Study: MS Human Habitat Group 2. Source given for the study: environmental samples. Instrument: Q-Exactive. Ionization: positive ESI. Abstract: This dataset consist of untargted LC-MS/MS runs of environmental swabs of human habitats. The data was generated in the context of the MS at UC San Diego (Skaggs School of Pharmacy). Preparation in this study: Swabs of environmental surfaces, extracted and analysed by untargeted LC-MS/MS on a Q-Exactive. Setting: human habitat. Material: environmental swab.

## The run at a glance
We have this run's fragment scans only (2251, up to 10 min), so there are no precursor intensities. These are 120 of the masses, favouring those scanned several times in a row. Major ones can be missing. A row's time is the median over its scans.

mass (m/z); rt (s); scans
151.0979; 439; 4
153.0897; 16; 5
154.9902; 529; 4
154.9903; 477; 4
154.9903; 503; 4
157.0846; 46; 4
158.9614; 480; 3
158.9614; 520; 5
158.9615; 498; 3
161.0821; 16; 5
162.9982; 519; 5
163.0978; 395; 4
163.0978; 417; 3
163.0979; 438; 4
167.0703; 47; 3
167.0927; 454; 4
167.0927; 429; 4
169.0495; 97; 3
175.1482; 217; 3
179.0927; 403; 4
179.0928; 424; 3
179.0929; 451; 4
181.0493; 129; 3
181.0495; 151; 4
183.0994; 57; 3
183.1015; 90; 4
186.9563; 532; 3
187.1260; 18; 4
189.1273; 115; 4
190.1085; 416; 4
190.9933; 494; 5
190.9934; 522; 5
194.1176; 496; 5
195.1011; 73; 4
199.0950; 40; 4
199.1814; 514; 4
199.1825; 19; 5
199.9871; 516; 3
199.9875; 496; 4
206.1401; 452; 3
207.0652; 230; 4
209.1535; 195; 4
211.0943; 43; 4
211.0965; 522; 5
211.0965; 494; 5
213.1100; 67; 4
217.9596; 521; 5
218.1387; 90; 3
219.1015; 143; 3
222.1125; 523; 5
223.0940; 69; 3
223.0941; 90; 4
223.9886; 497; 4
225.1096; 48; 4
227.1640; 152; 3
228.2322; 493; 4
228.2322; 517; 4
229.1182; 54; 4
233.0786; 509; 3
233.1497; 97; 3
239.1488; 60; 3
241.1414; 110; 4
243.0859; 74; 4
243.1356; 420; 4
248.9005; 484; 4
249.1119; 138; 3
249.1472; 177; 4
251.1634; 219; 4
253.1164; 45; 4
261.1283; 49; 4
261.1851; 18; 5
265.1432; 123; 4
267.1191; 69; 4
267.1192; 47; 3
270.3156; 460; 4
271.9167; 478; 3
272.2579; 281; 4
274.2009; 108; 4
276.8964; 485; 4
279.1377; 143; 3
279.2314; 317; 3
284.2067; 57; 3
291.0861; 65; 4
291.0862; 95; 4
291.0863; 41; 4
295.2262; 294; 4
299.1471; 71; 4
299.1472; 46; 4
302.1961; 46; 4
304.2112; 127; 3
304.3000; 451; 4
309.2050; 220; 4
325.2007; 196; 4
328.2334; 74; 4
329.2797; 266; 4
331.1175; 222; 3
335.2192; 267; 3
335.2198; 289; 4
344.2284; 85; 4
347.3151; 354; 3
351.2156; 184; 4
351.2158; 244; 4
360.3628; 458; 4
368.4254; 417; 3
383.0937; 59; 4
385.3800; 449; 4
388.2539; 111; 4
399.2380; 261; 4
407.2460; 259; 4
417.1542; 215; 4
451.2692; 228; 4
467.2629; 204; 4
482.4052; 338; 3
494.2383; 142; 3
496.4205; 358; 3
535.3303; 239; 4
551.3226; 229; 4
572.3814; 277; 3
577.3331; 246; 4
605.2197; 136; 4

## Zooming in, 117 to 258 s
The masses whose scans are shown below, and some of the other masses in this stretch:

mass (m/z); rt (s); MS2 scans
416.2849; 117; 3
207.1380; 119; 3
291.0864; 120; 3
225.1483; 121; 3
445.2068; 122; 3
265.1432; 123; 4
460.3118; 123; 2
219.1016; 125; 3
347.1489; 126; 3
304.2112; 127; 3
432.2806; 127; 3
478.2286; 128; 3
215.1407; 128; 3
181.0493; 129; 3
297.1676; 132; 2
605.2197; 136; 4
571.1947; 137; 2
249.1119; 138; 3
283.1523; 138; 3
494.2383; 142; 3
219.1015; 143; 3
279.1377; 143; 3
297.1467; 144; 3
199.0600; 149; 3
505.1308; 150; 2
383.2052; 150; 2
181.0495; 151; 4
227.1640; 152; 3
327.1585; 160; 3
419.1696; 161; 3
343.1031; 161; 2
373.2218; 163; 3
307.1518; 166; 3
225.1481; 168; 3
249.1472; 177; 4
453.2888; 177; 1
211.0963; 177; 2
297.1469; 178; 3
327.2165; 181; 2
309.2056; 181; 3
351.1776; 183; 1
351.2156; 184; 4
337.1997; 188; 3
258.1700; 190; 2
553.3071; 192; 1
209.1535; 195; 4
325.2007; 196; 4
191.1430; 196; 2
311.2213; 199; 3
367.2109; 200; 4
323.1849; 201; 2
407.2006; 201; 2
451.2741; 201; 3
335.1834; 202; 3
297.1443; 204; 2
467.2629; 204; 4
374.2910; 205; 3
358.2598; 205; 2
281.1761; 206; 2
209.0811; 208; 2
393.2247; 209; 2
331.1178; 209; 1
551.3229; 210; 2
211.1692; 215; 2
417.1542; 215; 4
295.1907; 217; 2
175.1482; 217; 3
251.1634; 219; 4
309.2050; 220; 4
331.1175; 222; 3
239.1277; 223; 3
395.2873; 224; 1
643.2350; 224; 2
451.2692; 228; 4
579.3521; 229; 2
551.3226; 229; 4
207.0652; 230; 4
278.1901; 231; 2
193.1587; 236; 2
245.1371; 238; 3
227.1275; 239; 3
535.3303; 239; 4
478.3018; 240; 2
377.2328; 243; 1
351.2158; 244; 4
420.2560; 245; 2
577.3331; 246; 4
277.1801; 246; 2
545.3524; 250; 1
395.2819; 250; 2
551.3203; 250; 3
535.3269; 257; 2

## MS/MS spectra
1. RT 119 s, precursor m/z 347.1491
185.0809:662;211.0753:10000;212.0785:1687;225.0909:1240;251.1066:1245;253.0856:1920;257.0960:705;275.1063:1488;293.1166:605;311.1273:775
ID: Tentatively Oc1ccc2cc1-c1cc(ccc1O)CC(O)C(O)CC(O)C(O)C2 or a related isomer (C19H22O6, [M+H]+). (p = 0.51).
Candidates for C19H22O6 [M+H]+, with the chance of each: Oc1ccc2cc1-c1cc(ccc1O)CC(O)C(O)CC(O)C(O)C2: 0.35 | Oc1ccc2cc1-c1cc(ccc1O)CC(O)C(O)C(O)CC(O)C2: 0.11 | other: 0.54
Assigned peaks: m/z 185.0809 C9H13O4+ | m/z 211.0753 C14H11O2+ | m/z 225.0909 C15H13O2+ | m/z 251.1066 C17H15O2+ | m/z 253.0856 C16H13O3+ | m/z 257.0960 C19H13O+ | m/z 275.1063 C19H15O2+ | m/z 293.1166 C19H17O3+ | m/z 311.1273 C19H19O4+

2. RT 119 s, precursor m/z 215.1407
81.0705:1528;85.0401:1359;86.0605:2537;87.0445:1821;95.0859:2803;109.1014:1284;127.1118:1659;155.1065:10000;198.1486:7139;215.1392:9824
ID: Low-mass fragments fit 127.1118 C8H15O+, 109.1014 C8H13+, 95.0859 C7H11+, 87.0445 C4H7O2+, 86.0605 C4H8NO+, 85.0401 C3H5N2O+, 81.0705 C6H9+. Formula: undetermined. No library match.

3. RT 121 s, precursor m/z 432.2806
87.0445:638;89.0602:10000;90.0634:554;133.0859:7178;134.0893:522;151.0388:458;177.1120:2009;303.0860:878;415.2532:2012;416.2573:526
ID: Likely Nonaethylene glycol, OCCOCCOCCOCCOCCOCCOCCOCCOCCO (C18H38O10, [M+NH4]+). (p = 0.87). Likely class: Organooxygen compounds.
Candidates for C18H38O10 [M+NH4]+, with the chance of each: Nonaethylene glycol, OCCOCCOCCOCCOCCOCCOCCOCCOCCO: 0.87 | other: 0.13
Assigned peaks: m/z 87.0445 C4H7O2+ | m/z 89.0602 C4H9O2+ (piece *CCOCCO) | m/z 151.0388 C8H7O3+ | m/z 177.1120 C8H17O4+ (piece *CCOCCOCCOCCO) | m/z 415.2532 C18H39O10+

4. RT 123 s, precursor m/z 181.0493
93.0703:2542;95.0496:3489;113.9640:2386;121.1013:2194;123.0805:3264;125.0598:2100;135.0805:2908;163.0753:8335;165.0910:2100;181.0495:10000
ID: Composition C9H9O4+; not identified further. Much of the strong signal is not assigned to this ion.

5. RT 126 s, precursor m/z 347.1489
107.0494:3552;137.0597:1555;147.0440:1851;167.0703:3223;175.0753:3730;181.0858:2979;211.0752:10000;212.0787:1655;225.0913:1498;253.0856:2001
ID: Tentatively Oc1ccc2cc1-c1cc(ccc1O)CC(O)C(O)CC(O)C(O)C2 or a related isomer (C19H22O6, [M+H]+). (p = 0.51).
Candidates for C19H22O6 [M+H]+, with the chance of each: Oc1ccc2cc1-c1cc(ccc1O)CC(O)C(O)CC(O)C(O)C2: 0.34 | Oc1ccc2cc1-c1cc(ccc1O)CC(O)C(O)C(O)CC(O)C2: 0.08 | other: 0.58
Assigned peaks: m/z 107.0494 C7H7O+ | m/z 137.0597 C8H9O2+ | m/z 147.0440 C9H7O2+ | m/z 167.0703 C9H11O3+ | m/z 175.0753 C11H11O2+ | m/z 181.0858 C10H13O3+ | m/z 211.0752 C14H11O2+ | m/z 225.0913 C15H13O2+ | m/z 253.0856 C16H13O3+

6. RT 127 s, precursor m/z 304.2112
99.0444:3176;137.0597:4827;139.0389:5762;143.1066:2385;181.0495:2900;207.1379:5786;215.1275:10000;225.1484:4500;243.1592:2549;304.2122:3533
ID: Best ion formula, uncertain: C15H30NO5+. A better scan would help confirm this. (p = 0.64).
Candidates for C15H30NO5 [M]+, with the chance of each: C[N+](C)(CCO)CCOC(=O)CCCCCCCC(=O)O (in silico): 0.10 | other: 0.90
Assigned peaks: m/z 99.0444 C5H7O2+ | m/z 137.0597 C8H9O2+ | m/z 139.0389 C7H7O3+ | m/z 143.1066 C8H15O2+ | m/z 207.1379 C13H19O2+ | m/z 215.1275 C11H19O4+ | m/z 225.1484 C13H21O3+ | m/z 243.1592 C13H23O4+ | m/z 304.2122 precursor

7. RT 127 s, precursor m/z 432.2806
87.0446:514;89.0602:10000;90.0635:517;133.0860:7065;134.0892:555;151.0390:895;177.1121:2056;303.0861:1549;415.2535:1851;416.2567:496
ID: Likely Nonaethylene glycol, OCCOCCOCCOCCOCCOCCOCCOCCOCCO (C18H38O10, [M+NH4]+). (p = 0.86). Likely class: Organooxygen compounds.
Candidates for C18H38O10 [M+NH4]+, with the chance of each: Nonaethylene glycol, OCCOCCOCCOCCOCCOCCOCCOCCOCCO: 0.86 | other: 0.14
Assigned peaks: m/z 87.0446 C4H7O2+ | m/z 89.0602 C4H9O2+ (piece *CCOCCO) | m/z 151.0390 C8H7O3+ | m/z 177.1121 C8H17O4+ (piece *CCOCCOCCOCCO) | m/z 415.2535 C18H39O10+

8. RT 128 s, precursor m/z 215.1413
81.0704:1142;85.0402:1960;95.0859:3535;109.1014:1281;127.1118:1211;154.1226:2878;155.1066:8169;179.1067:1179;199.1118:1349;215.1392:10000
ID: Best ion formula, uncertain: C10H19N2O3+. (p = 0.80).
Assigned peaks: m/z 81.0704 C6H9+ | m/z 85.0402 C3H5N2O+ | m/z 95.0859 C7H11+ | m/z 109.1014 C8H13+ | m/z 127.1118 C8H15O+ | m/z 154.1226 C9H16NO+ | m/z 155.1066 C9H15O2+ | m/z 215.1392 precursor

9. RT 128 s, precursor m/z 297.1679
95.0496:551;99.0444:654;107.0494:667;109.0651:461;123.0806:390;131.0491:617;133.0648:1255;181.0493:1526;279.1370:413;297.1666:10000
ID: Low-mass fragments fit 99.0444 C5H7O2+, 95.0496 C6H7O+. Formula: undetermined. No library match.

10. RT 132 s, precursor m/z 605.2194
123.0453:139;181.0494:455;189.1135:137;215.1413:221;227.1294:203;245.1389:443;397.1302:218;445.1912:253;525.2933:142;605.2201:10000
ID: Formula: undetermined. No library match.

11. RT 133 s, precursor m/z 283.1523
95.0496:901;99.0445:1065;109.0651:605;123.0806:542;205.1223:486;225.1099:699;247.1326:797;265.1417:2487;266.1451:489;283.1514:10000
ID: Precursor loses H2O to 265.1417, 2 H2O to 247.1326. Low-mass fragments fit 99.0445 C5H7O2+. Formula candidates: C13H24NaO5+, score 0.22. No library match.

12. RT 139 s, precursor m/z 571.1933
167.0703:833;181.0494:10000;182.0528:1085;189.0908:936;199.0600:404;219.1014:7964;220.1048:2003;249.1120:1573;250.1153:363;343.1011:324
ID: Formula: undetermined. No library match.

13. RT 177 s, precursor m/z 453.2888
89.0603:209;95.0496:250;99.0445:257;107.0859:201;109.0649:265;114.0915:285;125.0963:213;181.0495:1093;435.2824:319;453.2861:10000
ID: Low-mass fragments fit 114.0915 C6H12NO+, 109.0649 C7H9O+, 107.0859 C8H11+, 99.0445 C5H7O2+, 95.0496 C6H7O+, 89.0603 C4H9O2+. Formula: undetermined. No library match.

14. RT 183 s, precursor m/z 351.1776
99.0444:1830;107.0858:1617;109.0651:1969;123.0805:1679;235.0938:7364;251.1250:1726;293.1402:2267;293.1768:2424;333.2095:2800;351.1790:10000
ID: Best ion formula, uncertain: C17H28NaO6+. This ion alone may not settle the call. (p = 0.73).
Assigned peaks: m/z 99.0444 C5H7O2+ | m/z 107.0858 C8H11+ | m/z 109.0651 C7H9O+ | m/z 235.0938 C11H16NaO4+ | m/z 251.1250 C12H20NaO4+ | m/z 351.1790 precursor

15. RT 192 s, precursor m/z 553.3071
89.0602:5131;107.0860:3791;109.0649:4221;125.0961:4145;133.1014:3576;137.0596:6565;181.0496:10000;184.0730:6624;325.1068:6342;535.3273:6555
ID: Low-mass fragments fit 109.0649 C7H9O+, 107.0860 C8H11+, 89.0602 C4H9O2+. Formula: undetermined. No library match.

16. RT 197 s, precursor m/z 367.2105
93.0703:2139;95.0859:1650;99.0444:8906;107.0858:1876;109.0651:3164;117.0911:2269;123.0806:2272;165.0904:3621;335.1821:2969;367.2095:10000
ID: Low-mass fragments fit 117.0911 C6H13O2+, 109.0651 C7H9O+, 107.0858 C8H11+, 99.0444 C5H7O2+, 95.0859 C7H11+, 93.0703 C7H9+. Formula: undetermined. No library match.

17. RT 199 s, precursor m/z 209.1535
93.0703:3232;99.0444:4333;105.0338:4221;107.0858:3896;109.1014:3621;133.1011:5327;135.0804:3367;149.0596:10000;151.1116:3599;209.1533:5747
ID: Likely formula C13H20O2 ([M+H]+, ion C13H21O2+). (p = 0.82).
Candidates for C13H20O2 [M+H]+, with the chance of each: CC(=O)C=CC12OC1(C)CCCC2(C)C: 0.07 | CC1=CC(=O)CC(C)(C)C1C=CC(C)O: 0.06 | other: 0.87
Assigned peaks: m/z 93.0703 C7H9+ | m/z 99.0444 C5H7O2+ | m/z 105.0338 C7H5O+ | m/z 107.0858 C8H11+ | m/z 109.1014 C8H13+ | m/z 151.1116 C10H15O+ | m/z 209.1533 precursor

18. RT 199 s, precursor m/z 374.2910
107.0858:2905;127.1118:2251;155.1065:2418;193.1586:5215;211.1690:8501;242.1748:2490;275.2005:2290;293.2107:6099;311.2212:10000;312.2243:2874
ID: Low-mass fragments fit 127.1118 C8H15O+, 107.0858 C8H11+. Formula candidates: C20H40NO5+, score 0.43. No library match.

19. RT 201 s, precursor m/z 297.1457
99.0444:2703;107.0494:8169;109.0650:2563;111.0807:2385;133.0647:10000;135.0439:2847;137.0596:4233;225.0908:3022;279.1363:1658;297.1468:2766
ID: Precursor loses H2O to 279.1363. Formula candidates: C12H26O6P+, score 0.83; C17H22NaO3+, score 0.10. Top candidate: [M+H]+ of C12H25O6P. If C12H26O6P+: fragment formulas: 279.1363 C12H24O5P+, 137.0596 C8H9O2+, 135.0439 C8H7O2+, 133.0647 C9H9O+, 111.0807 C7H11O+, 109.0650 C7H9O+, 107.0494 C7H7O+, 99.0444 C5H7O2+. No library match.

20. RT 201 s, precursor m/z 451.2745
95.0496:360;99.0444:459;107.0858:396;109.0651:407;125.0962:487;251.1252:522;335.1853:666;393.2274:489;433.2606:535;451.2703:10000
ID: Low-mass fragments fit 109.0651 C7H9O+, 107.0858 C8H11+, 99.0444 C5H7O2+, 95.0496 C6H7O+. Formula: undetermined. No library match.

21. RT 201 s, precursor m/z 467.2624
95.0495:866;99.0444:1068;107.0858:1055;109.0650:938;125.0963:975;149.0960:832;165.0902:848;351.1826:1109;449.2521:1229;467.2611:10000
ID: Likely formula C23H40O8 ([M+Na]+, ion C23H40NaO8+). A better scan would help confirm this. (p = 0.90).
Assigned peaks: m/z 95.0495 C6H7O+ | m/z 99.0444 C5H7O2+ | m/z 107.0858 C8H11+ | m/z 109.0650 C7H9O+ | m/z 165.0902 C10H13O2+ | m/z 449.2521 C23H38NaO7+ | m/z 467.2611 precursor

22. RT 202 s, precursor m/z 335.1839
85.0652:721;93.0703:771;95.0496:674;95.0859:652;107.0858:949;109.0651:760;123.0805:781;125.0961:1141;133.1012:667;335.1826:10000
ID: Low-mass fragments fit 109.0651 C7H9O+, 107.0858 C8H11+, 95.0859 C7H11+, 95.0496 C6H7O+, 93.0703 C7H9+, 85.0652 C5H9O+. Formula candidates: C19H27O5+, score 0.46. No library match. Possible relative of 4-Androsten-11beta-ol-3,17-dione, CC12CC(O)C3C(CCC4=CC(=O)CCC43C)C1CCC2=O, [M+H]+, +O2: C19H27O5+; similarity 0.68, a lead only.

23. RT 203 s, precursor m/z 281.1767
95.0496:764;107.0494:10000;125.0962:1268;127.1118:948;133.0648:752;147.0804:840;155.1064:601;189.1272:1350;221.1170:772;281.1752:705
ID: Low-mass fragments fit 127.1118 C8H15O+, 107.0494 C7H7O+, 95.0496 C6H7O+. Formula: undetermined. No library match.

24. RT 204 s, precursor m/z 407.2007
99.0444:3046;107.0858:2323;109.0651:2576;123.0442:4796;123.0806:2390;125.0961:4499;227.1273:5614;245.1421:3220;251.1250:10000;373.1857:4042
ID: Low-mass fragments fit 123.0442 C7H7O2+, 109.0651 C7H9O+, 107.0858 C8H11+, 99.0444 C5H7O2+. Formula: undetermined. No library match.

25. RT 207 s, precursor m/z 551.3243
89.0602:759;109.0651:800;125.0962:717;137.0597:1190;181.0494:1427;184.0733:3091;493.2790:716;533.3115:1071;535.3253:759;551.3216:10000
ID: Low-mass fragments fit 109.0651 C7H9O+, 89.0602 C4H9O2+. Formula: undetermined. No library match.

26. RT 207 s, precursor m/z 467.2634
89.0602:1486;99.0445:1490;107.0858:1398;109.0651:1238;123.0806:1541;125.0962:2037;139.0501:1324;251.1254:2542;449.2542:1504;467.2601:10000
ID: Best ion formula, uncertain: C23H40NaO8+. A better scan would help confirm this. (p = 0.61).
Assigned peaks: m/z 89.0602 C4H9O2+ | m/z 99.0445 C5H7O2+ | m/z 107.0858 C8H11+ | m/z 109.0651 C7H9O+ | m/z 251.1254 C12H20NaO4+ | m/z 467.2601 precursor

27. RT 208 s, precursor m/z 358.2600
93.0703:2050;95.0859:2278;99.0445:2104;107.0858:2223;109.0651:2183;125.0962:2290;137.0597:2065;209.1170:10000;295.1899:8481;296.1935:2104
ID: Best ion formula, uncertain: C19H36NO5+. A better scan would help confirm this. (p = 0.58).
Assigned peaks: m/z 93.0703 C7H9+ | m/z 95.0859 C7H11+ | m/z 99.0445 C5H7O2+ | m/z 107.0858 C8H11+ | m/z 109.0651 C7H9O+ | m/z 137.0597 C8H9O2+ | m/z 295.1899 C17H27O4+

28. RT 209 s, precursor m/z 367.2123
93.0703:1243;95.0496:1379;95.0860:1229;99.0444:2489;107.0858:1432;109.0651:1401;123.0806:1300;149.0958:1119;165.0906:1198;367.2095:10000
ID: Low-mass fragments fit 109.0651 C7H9O+, 107.0858 C8H11+, 99.0444 C5H7O2+, 95.0860 C7H11+, 95.0496 C6H7O+, 93.0703 C7H9+. Formula candidates: C20H31O6+, score 0.43. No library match. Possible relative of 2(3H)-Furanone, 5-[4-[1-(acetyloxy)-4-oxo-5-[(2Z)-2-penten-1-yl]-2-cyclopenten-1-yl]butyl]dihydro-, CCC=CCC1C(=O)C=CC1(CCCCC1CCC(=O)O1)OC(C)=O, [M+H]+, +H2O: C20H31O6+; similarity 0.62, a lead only.

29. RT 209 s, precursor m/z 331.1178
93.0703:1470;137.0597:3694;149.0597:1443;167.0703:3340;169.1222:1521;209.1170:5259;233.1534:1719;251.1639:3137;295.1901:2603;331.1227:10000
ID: Formula candidates: C18H19O6+, score 0.79. Top candidate: [M+H]+ of C18H18O6. If C18H19O6+: peaks explained: 167.0703 C9H11O3+, 149.0597 C9H9O2+, 137.0597 C8H9O2+, 93.0703 C7H9+. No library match.

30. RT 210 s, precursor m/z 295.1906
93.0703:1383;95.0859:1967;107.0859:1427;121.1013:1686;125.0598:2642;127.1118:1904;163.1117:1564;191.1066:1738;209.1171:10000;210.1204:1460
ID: Likely formula C17H26O4 ([M+H]+, ion C17H27O4+). (p = 0.89).
Assigned peaks: m/z 93.0703 C7H9+ | m/z 95.0859 C7H11+ | m/z 107.0859 C8H11+ | m/z 125.0598 C7H9O2+ | m/z 127.1118 C8H15O+ | m/z 163.1117 C11H15O+ | m/z 191.1066 C12H15O2+ | m/z 209.1171 C12H17O3+

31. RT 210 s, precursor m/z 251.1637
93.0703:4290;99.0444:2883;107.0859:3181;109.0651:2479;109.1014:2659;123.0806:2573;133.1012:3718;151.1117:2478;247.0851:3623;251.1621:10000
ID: Low-mass fragments fit 151.1117 C10H15O+, 109.1014 C8H13+, 109.0651 C7H9O+, 107.0859 C8H11+, 99.0444 C5H7O2+, 93.0703 C7H9+. Formula: undetermined. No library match.

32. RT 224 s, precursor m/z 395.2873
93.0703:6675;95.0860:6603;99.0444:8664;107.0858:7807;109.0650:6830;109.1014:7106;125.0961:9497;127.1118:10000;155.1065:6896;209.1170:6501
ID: Low-mass fragments fit 127.1118 C8H15O+, 109.1014 C8H13+, 109.0650 C7H9O+, 107.0858 C8H11+, 99.0444 C5H7O2+, 95.0860 C7H11+, 93.0703 C7H9+. Formula: undetermined. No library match.

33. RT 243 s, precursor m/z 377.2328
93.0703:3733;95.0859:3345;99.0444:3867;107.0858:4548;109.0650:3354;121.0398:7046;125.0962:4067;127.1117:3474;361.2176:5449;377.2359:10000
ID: Low-mass fragments fit 127.1117 C8H15O+, 109.0650 C7H9O+, 107.0858 C8H11+, 99.0444 C5H7O2+, 95.0859 C7H11+, 93.0703 C7H9+. Formula: undetermined. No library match.

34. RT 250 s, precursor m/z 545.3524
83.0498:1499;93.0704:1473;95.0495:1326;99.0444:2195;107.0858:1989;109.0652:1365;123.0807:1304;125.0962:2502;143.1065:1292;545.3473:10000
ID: Low-mass fragments fit 109.0652 C7H9O+, 107.0858 C8H11+, 99.0444 C5H7O2+, 95.0495 C6H7O+, 93.0704 C7H9+, 83.0498 C5H7O+. Formula candidates: C25H53O12+, score 0.46. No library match.

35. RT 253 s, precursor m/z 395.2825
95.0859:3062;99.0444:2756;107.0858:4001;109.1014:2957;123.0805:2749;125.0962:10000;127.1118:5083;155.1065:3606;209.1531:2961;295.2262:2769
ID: Low-mass fragments fit 127.1118 C8H15O+, 109.1014 C8H13+, 107.0858 C8H11+, 99.0444 C5H7O2+, 95.0859 C7H11+. Formula candidates: C20H43O5S+, score 0.22. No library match.

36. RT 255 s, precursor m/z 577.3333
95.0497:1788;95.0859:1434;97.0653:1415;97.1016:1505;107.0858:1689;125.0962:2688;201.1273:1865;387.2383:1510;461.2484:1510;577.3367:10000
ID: Low-mass fragments fit 107.0858 C8H11+, 97.1016 C7H13+, 97.0653 C6H9O+, 95.0859 C7H11+, 95.0497 C6H7O+. Formula: undetermined. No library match.

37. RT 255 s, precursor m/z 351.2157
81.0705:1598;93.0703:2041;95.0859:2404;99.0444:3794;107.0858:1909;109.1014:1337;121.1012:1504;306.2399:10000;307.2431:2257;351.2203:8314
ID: Low-mass fragments fit 109.1014 C8H13+, 107.0858 C8H11+, 99.0444 C5H7O2+, 95.0859 C7H11+, 93.0703 C7H9+, 81.0705 C6H9+. Formula: undetermined. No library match.

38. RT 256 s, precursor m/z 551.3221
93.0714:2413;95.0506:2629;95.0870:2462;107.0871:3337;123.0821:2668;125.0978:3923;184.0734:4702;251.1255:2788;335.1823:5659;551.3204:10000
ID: Formula: undetermined. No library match.

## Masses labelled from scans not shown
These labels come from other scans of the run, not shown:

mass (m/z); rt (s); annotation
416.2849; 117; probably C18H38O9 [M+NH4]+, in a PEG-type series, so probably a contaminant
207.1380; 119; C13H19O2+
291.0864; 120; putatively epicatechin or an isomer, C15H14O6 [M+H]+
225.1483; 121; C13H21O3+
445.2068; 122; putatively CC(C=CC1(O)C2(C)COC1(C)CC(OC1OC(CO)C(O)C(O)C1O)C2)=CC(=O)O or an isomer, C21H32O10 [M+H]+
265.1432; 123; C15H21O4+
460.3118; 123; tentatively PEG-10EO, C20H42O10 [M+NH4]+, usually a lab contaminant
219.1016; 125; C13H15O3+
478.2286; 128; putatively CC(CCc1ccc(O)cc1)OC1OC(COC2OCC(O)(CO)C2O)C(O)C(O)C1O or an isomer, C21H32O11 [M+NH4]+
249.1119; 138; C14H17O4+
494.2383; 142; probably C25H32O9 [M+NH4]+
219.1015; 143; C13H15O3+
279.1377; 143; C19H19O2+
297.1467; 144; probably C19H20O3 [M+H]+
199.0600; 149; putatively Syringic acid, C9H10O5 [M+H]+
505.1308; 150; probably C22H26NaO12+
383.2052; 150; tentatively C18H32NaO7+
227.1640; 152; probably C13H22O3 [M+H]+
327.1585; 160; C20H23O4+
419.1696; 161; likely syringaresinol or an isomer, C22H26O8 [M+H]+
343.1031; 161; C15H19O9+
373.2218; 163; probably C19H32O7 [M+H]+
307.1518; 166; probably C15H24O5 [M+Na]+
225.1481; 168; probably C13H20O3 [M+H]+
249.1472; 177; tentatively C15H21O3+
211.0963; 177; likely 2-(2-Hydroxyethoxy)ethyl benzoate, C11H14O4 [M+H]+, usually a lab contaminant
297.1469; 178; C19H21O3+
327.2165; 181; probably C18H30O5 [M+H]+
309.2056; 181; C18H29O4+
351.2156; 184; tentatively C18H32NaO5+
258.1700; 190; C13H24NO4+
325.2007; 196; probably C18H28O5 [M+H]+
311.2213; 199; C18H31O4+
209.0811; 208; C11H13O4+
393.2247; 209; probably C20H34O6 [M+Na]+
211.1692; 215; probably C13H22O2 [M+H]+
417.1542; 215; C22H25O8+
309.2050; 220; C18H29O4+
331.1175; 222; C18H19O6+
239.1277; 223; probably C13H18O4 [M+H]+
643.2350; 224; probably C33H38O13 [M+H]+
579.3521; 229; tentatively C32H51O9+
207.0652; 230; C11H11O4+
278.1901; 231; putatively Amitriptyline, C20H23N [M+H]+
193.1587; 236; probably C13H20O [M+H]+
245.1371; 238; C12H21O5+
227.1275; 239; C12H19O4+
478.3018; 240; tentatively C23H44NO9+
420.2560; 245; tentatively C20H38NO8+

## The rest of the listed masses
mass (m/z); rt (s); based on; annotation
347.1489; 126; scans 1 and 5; tentatively Oc1ccc2cc1-c1cc(ccc1O)CC(O)C(O)CC(O)C(O)C2 or an isomer, C19H22O6 [M+H]+
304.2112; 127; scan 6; tentatively C15H30NO5+
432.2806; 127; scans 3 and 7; likely Nonaethylene glycol, C18H38O10 [M+NH4]+, usually a lab contaminant
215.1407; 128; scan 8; tentatively C10H19N2O3+
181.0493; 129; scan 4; probably C9H9O4+ (the spectrum may be mixed)
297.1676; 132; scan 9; unknown
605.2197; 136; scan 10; unknown
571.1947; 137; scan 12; unknown
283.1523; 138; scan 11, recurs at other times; unknown (perhaps background, or a peak's tail)
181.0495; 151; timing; probably [M+H-H2O]+ of the molecule that gives 199.0600 (putatively Syringic acid)
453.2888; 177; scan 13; unknown
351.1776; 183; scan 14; tentatively C17H28NaO6+
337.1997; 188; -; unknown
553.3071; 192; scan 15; unknown
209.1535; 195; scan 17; probably C13H20O2 [M+H]+
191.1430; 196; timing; probably [M+H-H2O]+ of the molecule that gives 209.1535 (C13H20O2)
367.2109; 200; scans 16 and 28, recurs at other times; unknown (perhaps background, or a peak's tail)
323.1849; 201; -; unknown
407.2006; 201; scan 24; unknown
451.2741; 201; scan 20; unknown
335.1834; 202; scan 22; unknown
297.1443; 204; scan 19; unknown
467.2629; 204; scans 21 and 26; probably C23H40O8 [M+Na]+
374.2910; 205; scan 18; unknown
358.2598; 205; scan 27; tentatively C19H36NO5+
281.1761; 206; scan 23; unknown
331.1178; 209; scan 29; unknown
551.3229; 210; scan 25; unknown
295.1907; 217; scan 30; probably C17H26O4 [M+H]+
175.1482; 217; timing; probably [M+H-2H2O]+ of the molecule that gives 211.1692 (C13H22O2)
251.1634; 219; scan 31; unknown
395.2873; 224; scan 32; unknown
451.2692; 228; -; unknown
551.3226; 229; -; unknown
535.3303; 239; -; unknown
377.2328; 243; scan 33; unknown
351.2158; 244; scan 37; unknown
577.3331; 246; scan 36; unknown
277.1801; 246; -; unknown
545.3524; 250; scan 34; unknown
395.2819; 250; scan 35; unknown
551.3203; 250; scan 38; unknown
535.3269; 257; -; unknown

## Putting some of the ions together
- At 149 s, 2 masses probably come from one molecule, putatively Syringic acid (C9H10O5): 199.0600 [M+H]+ and 181.0495 [M+H-H2O]+.
- At 195 s, 2 masses probably come from one molecule, C13H20O2: 209.1535 [M+H]+ and 191.1430 [M+H-H2O]+.
- At 215 s, 2 masses probably come from one molecule, C13H22O2: 211.1692 [M+H]+ and 175.1482 [M+H-2H2O]+.